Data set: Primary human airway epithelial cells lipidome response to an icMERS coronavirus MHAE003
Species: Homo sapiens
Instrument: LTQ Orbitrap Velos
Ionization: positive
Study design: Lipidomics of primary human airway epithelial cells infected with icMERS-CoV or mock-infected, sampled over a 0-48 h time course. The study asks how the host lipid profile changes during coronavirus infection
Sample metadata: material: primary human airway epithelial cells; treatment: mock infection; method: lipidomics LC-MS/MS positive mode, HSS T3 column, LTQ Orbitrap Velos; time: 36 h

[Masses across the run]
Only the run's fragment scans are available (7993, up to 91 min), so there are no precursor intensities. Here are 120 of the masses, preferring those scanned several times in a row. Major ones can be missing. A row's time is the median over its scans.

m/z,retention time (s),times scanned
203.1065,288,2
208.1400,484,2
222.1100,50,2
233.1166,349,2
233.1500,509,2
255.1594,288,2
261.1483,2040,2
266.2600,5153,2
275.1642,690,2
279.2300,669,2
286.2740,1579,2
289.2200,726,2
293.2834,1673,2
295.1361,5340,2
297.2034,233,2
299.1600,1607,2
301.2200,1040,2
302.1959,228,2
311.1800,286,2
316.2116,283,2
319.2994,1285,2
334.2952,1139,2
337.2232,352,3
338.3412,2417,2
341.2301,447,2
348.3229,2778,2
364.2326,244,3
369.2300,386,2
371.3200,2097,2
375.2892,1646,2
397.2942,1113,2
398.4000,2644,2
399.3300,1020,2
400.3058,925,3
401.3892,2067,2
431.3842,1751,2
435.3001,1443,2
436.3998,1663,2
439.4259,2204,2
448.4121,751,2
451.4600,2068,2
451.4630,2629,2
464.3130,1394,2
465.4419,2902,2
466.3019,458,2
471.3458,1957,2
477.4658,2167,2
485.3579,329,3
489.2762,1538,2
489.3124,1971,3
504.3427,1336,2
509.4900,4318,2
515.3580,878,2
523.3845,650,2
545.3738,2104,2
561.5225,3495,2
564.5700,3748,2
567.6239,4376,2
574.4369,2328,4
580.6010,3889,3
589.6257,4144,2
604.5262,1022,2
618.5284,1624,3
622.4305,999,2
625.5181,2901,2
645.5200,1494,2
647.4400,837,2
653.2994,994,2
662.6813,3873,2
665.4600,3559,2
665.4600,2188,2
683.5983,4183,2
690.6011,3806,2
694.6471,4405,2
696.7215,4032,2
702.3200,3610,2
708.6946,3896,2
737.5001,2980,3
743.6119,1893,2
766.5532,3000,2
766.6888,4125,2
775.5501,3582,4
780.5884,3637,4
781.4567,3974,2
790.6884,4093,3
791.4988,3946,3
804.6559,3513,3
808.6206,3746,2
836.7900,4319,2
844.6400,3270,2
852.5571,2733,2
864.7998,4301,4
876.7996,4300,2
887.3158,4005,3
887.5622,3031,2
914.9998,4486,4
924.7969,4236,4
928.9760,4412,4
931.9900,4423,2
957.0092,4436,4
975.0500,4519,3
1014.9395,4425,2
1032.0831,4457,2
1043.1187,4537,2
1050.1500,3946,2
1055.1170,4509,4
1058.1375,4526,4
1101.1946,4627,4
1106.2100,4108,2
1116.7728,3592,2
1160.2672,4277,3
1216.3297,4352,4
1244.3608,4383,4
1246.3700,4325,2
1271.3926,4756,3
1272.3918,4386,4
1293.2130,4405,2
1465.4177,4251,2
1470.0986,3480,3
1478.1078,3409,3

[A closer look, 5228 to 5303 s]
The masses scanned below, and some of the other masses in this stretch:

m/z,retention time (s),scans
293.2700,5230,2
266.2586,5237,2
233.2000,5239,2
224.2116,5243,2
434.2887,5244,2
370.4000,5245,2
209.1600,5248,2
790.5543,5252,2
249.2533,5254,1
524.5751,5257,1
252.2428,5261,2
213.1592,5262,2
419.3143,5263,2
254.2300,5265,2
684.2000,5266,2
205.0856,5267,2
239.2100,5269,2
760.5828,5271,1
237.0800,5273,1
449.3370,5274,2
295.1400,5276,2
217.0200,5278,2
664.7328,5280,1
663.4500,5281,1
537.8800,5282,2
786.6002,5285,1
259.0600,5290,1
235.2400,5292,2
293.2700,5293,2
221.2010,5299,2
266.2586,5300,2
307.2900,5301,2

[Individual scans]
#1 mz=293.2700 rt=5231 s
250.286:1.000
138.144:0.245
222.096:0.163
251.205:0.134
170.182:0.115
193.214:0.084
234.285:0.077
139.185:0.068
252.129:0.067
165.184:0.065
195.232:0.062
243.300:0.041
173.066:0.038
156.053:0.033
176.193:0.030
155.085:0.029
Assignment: Composition C17H33N4+; not identified further. This scan alone may not settle the call. Some main peaks are unassigned, so the spectrum may be mixed.

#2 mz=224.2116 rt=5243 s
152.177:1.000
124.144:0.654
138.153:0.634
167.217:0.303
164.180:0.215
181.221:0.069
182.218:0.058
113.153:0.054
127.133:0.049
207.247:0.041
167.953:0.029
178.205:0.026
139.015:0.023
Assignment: Composition C13H26N3+; not identified further. This scan alone may not settle the call. Some main peaks are unassigned, so the spectrum may be mixed.

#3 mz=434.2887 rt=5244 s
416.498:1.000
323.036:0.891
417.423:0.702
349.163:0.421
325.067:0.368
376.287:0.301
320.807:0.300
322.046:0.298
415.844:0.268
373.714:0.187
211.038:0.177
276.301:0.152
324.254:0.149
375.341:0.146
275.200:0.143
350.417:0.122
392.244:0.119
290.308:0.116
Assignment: Tentative composition C25H40NO5+. Some main peaks are unassigned, so the spectrum may be mixed.

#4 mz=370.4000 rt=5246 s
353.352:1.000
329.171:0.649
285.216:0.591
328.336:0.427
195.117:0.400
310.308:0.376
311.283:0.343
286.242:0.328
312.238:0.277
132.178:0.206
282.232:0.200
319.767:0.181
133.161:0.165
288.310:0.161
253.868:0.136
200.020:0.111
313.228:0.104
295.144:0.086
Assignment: Tentative composition C24H52NO+. This scan alone may not settle the call. Some main peaks are unassigned, so the spectrum may be mixed.

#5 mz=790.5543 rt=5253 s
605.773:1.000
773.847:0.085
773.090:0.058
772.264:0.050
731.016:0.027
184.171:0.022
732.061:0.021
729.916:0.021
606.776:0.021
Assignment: Composition C42H81NO10P+; not identified further. This scan alone may not settle the call. Some main peaks are unassigned, so the spectrum may be mixed.

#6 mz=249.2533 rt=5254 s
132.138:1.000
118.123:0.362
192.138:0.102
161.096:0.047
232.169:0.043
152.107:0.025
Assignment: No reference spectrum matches. Formula: undetermined. By mass alone: 132.138 C7H18NO+, 118.123 C6H16NO+.

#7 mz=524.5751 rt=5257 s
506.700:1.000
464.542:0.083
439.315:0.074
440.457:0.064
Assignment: Tentative composition C35H74NO+.

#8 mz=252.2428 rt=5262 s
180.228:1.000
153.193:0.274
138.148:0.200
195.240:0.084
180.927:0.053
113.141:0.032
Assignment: Composition C15H30N3+; not identified further. This scan alone may not settle the call. Some main peaks are unassigned, so the spectrum may be mixed.

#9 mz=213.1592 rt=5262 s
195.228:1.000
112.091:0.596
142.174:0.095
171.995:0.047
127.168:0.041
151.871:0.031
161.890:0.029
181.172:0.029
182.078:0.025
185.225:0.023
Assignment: Composition C11H21N2O2+; not identified further. This scan alone may not settle the call. Some main peaks are unassigned, so the spectrum may be mixed.

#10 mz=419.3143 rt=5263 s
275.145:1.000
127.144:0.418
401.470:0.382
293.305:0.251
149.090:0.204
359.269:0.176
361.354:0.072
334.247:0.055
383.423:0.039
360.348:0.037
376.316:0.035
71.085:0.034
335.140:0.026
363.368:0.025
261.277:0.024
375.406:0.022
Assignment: Tentative composition C26H43O4+. This scan alone may not settle the call. Some main peaks are unassigned, so the spectrum may be mixed.

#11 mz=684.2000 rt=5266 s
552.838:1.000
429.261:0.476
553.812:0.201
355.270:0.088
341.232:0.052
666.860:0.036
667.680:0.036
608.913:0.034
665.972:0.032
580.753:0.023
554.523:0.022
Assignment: Likely siloxane background ion. This scan alone may not settle the call. Estimated probability 0.93.

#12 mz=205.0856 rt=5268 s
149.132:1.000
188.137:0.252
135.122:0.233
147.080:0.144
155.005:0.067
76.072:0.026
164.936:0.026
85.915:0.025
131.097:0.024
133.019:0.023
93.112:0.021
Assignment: Tentative composition C12H13O3+. This scan alone may not settle the call. Some main peaks are unassigned, so the spectrum may be mixed.

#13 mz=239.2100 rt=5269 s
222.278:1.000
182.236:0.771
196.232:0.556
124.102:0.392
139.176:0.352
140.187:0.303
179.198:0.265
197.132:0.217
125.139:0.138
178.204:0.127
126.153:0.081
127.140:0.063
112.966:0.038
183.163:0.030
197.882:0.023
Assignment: Composition C14H27N2O+; not identified further. This scan alone may not settle the call. Some main peaks are unassigned, so the spectrum may be mixed.

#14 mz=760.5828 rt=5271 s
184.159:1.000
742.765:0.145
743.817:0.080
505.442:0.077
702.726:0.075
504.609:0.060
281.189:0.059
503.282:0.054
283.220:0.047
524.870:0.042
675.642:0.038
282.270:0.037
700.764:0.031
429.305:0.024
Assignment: Tentative composition C42H83NO8P+. Some main peaks are unassigned, so the spectrum may be mixed.

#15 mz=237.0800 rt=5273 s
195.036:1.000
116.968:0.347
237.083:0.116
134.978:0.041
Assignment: Likely inorganic or metal-containing ion. Estimated probability 0.93.

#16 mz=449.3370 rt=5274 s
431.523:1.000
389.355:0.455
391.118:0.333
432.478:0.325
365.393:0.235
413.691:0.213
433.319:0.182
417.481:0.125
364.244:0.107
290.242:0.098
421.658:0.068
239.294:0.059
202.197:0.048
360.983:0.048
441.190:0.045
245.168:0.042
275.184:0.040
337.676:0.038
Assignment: Tentative composition C26H45N2O4+. This scan alone may not settle the call. Some main peaks are unassigned, so the spectrum may be mixed.

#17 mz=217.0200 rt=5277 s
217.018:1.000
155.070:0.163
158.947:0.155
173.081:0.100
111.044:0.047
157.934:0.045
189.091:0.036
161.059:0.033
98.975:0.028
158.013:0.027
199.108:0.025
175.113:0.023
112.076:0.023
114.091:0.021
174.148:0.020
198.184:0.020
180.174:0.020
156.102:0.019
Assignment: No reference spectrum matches. Formula: undetermined.

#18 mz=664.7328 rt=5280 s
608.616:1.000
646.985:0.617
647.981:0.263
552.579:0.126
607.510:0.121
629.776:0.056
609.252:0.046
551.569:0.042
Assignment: Likely inorganic or metal-containing ion. Estimated probability 0.80.

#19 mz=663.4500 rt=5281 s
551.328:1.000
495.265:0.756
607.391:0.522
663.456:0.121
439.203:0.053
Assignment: Likely Tris(2,4-di-tert-butylphenyl)phosphate, CC(C)(C)c1ccc(OP(=O)(Oc2ccc(C(C)(C)C)cc2C(C)(C)C)Oc2ccc(C(C)(C)C)cc2C(C)(C)C)c(C(C)(C)C)c1 (C42H63O4P, [M+H]+). Estimated probability 0.80.
Candidates for C42H63O4P [M+H]+, with the chance of each: Tris(2,4-di-tert-butylphenyl)phosphate, CC(C)(C)c1ccc(OP(=O)(Oc2ccc(C(C)(C)C)cc2C(C)(C)C)Oc2ccc(C(C)(C)C)cc2C(C)(C)C)c(C(C)(C)C)c1, p=0.80 | tris(3,5-ditert-butylphenyl) phosphate, CC(C)(C)c1cc(OP(=O)(Oc2cc(C(C)(C)C)cc(C(C)(C)C)c2)Oc2cc(C(C)(C)C)cc(C(C)(C)C)c2)cc(C(C)(C)C)c1, p=0.04 | none of these, p=0.16
Fragment ions: 439.203 C26H32O4P+ | 495.265 C30H40O4P+ | 551.328 C34H48O4P+ | 607.391 C38H56O4P+ (loss of C4H8) | 663.456 C42H64O4P+ precursor

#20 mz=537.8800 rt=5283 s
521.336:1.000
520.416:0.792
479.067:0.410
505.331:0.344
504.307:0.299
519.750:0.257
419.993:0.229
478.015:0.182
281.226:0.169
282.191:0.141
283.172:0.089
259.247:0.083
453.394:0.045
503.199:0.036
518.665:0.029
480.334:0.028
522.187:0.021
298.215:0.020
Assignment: Likely inorganic or metal-containing ion. This scan alone may not settle the call. Estimated probability 0.78.

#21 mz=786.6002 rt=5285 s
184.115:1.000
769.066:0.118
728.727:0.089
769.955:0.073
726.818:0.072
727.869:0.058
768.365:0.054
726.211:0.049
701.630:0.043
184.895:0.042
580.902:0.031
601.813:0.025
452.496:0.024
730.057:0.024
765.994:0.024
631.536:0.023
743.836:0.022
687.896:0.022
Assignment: Tentative composition C44H85NO8P+. Some main peaks are unassigned, so the spectrum may be mixed.

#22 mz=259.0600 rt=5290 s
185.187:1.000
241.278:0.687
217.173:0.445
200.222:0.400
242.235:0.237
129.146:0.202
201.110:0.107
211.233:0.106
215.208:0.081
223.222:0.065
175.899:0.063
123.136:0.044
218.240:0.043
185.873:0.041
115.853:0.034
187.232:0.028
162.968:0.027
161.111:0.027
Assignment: Tentative composition C14H11O5+. This scan alone may not settle the call. Some main peaks are unassigned, so the spectrum may be mixed.

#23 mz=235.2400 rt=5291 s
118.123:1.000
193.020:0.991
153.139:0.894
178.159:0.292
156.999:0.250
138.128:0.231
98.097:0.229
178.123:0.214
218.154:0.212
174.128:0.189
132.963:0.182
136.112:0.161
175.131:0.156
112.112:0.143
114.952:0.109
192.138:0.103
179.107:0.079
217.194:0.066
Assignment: The ion at 118.123 would be the monomer if this is a proton-bound dimer. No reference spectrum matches. Formula: undetermined. By mass alone: 118.123 C6H16NO+.

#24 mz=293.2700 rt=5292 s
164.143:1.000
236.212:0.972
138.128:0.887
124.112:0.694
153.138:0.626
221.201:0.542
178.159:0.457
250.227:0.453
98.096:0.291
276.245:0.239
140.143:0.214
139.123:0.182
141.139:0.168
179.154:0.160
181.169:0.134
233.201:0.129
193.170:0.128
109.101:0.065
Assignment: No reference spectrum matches. Ranked ion formulas (unconfirmed): C17H33N4+ 0.81. The first would be C17H32N4 as [M+H]+. If C17H33N4+: peaks explained: 276.245 C17H30N3+, 250.227 C15H28N3+, 236.212 C14H26N3+, 233.201 C15H25N2+, 221.201 C14H25N2+, 193.170 C12H21N2+, 181.169 C11H21N2+, 179.154 C11H19N2+, 178.159 C12H20N+, 164.143 C11H18N+, 153.138 C9H17N2+, 141.139 C8H17N2+, 140.143 C9H18N+, 139.123 C8H15N2+, 138.128 C9H16N+, 124.112 C8H14N+, 109.101 C8H13+, 98.096 C6H12N+. Mass differences fit NH3 to 276.245.

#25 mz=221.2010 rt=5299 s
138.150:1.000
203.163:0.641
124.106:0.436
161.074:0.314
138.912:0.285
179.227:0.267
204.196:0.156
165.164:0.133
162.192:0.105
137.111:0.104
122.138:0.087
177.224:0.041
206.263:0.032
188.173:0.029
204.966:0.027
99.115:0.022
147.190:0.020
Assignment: Tentative composition C14H25N2+. Another ion of the same compound would help confirm this. Some main peaks are unassigned, so the spectrum may be mixed.

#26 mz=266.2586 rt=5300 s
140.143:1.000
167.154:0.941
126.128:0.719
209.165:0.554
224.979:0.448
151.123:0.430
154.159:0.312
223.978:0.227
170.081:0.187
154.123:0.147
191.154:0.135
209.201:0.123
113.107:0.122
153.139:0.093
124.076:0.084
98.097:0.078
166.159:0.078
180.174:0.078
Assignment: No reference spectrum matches. Ranked ion formulas (unconfirmed): C16H32N3+ 0.10. By mass alone: 167.154 C10H19N2+, 166.159 C11H20N+, 154.159 C10H20N+, 153.139 C9H17N2+, 151.123 C9H15N2+, 140.143 C9H18N+, 126.128 C8H16N+, 113.107 C6H13N2+, 98.097 C6H12N+.

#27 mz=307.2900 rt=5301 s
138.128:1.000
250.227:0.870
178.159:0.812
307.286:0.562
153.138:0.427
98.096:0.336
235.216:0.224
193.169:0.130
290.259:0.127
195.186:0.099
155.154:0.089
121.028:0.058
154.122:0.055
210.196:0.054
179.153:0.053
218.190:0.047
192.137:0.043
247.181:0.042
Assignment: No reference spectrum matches. Formula: undetermined. By mass alone: 98.096 C6H12N+.

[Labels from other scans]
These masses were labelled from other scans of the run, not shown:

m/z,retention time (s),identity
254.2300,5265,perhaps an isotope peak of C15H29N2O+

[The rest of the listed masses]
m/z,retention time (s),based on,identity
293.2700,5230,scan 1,probably C17H33N4+ (the spectrum may be mixed)
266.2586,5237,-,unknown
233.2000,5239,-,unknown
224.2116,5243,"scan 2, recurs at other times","probably C13H26N3+ (the spectrum may be mixed) (perhaps background, or a peak's tail)"
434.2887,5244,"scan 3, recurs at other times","tentatively C25H40NO5+ (the spectrum may be mixed) (perhaps background, or a peak's tail)"
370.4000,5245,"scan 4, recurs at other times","tentatively C24H52NO+ (the spectrum may be mixed) (perhaps background, or a peak's tail)"
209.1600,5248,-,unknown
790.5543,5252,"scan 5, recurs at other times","probably C42H81NO10P+ (the spectrum may be mixed) (perhaps background, or a peak's tail)"
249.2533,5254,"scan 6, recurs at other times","unknown (perhaps background, or a peak's tail)"
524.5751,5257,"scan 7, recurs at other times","tentatively C35H74NO+ (perhaps background, or a peak's tail)"
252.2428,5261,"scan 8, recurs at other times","probably C15H30N3+ (the spectrum may be mixed) (perhaps background, or a peak's tail)"
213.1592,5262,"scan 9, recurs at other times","probably C11H21N2O2+ (the spectrum may be mixed) (perhaps background, or a peak's tail)"
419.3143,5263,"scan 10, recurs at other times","tentatively C26H43O4+ (the spectrum may be mixed) (perhaps background, or a peak's tail)"
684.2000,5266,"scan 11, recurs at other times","probably a siloxane background ion (perhaps background, or a peak's tail)"
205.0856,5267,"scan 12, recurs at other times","tentatively C12H13O3+ (the spectrum may be mixed) (perhaps background, or a peak's tail)"
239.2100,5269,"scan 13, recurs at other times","probably C14H27N2O+ (the spectrum may be mixed) (perhaps background, or a peak's tail)"
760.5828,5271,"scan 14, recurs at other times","tentatively C42H83NO8P+ (the spectrum may be mixed) (perhaps background, or a peak's tail)"
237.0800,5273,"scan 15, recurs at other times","probably an inorganic or metal-containing ion (perhaps background, or a peak's tail)"
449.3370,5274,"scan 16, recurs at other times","tentatively C26H45N2O4+ (the spectrum may be mixed) (perhaps background, or a peak's tail)"
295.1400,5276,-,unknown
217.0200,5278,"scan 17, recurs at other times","unknown (perhaps background, or a peak's tail)"
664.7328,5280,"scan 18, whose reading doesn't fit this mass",unknown
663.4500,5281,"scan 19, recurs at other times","likely Tris(2,4-di-tert-butylphenyl)phosphate, C42H63O4P [M+H]+, usually a lab contaminant (perhaps background, or a peak's tail)"
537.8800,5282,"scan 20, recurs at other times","probably an inorganic or metal-containing ion (perhaps background, or a peak's tail)"
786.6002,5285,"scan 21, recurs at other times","tentatively C44H85NO8P+ (the spectrum may be mixed) (perhaps background, or a peak's tail)"
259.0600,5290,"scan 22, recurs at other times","tentatively C14H11O5+ (the spectrum may be mixed) (perhaps background, or a peak's tail)"
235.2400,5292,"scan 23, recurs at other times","unknown (perhaps background, or a peak's tail)"
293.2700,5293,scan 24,unknown
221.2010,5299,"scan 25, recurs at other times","tentatively C14H25N2+ (the spectrum may be mixed) (perhaps background, or a peak's tail)"
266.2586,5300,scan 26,unknown
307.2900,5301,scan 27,unknown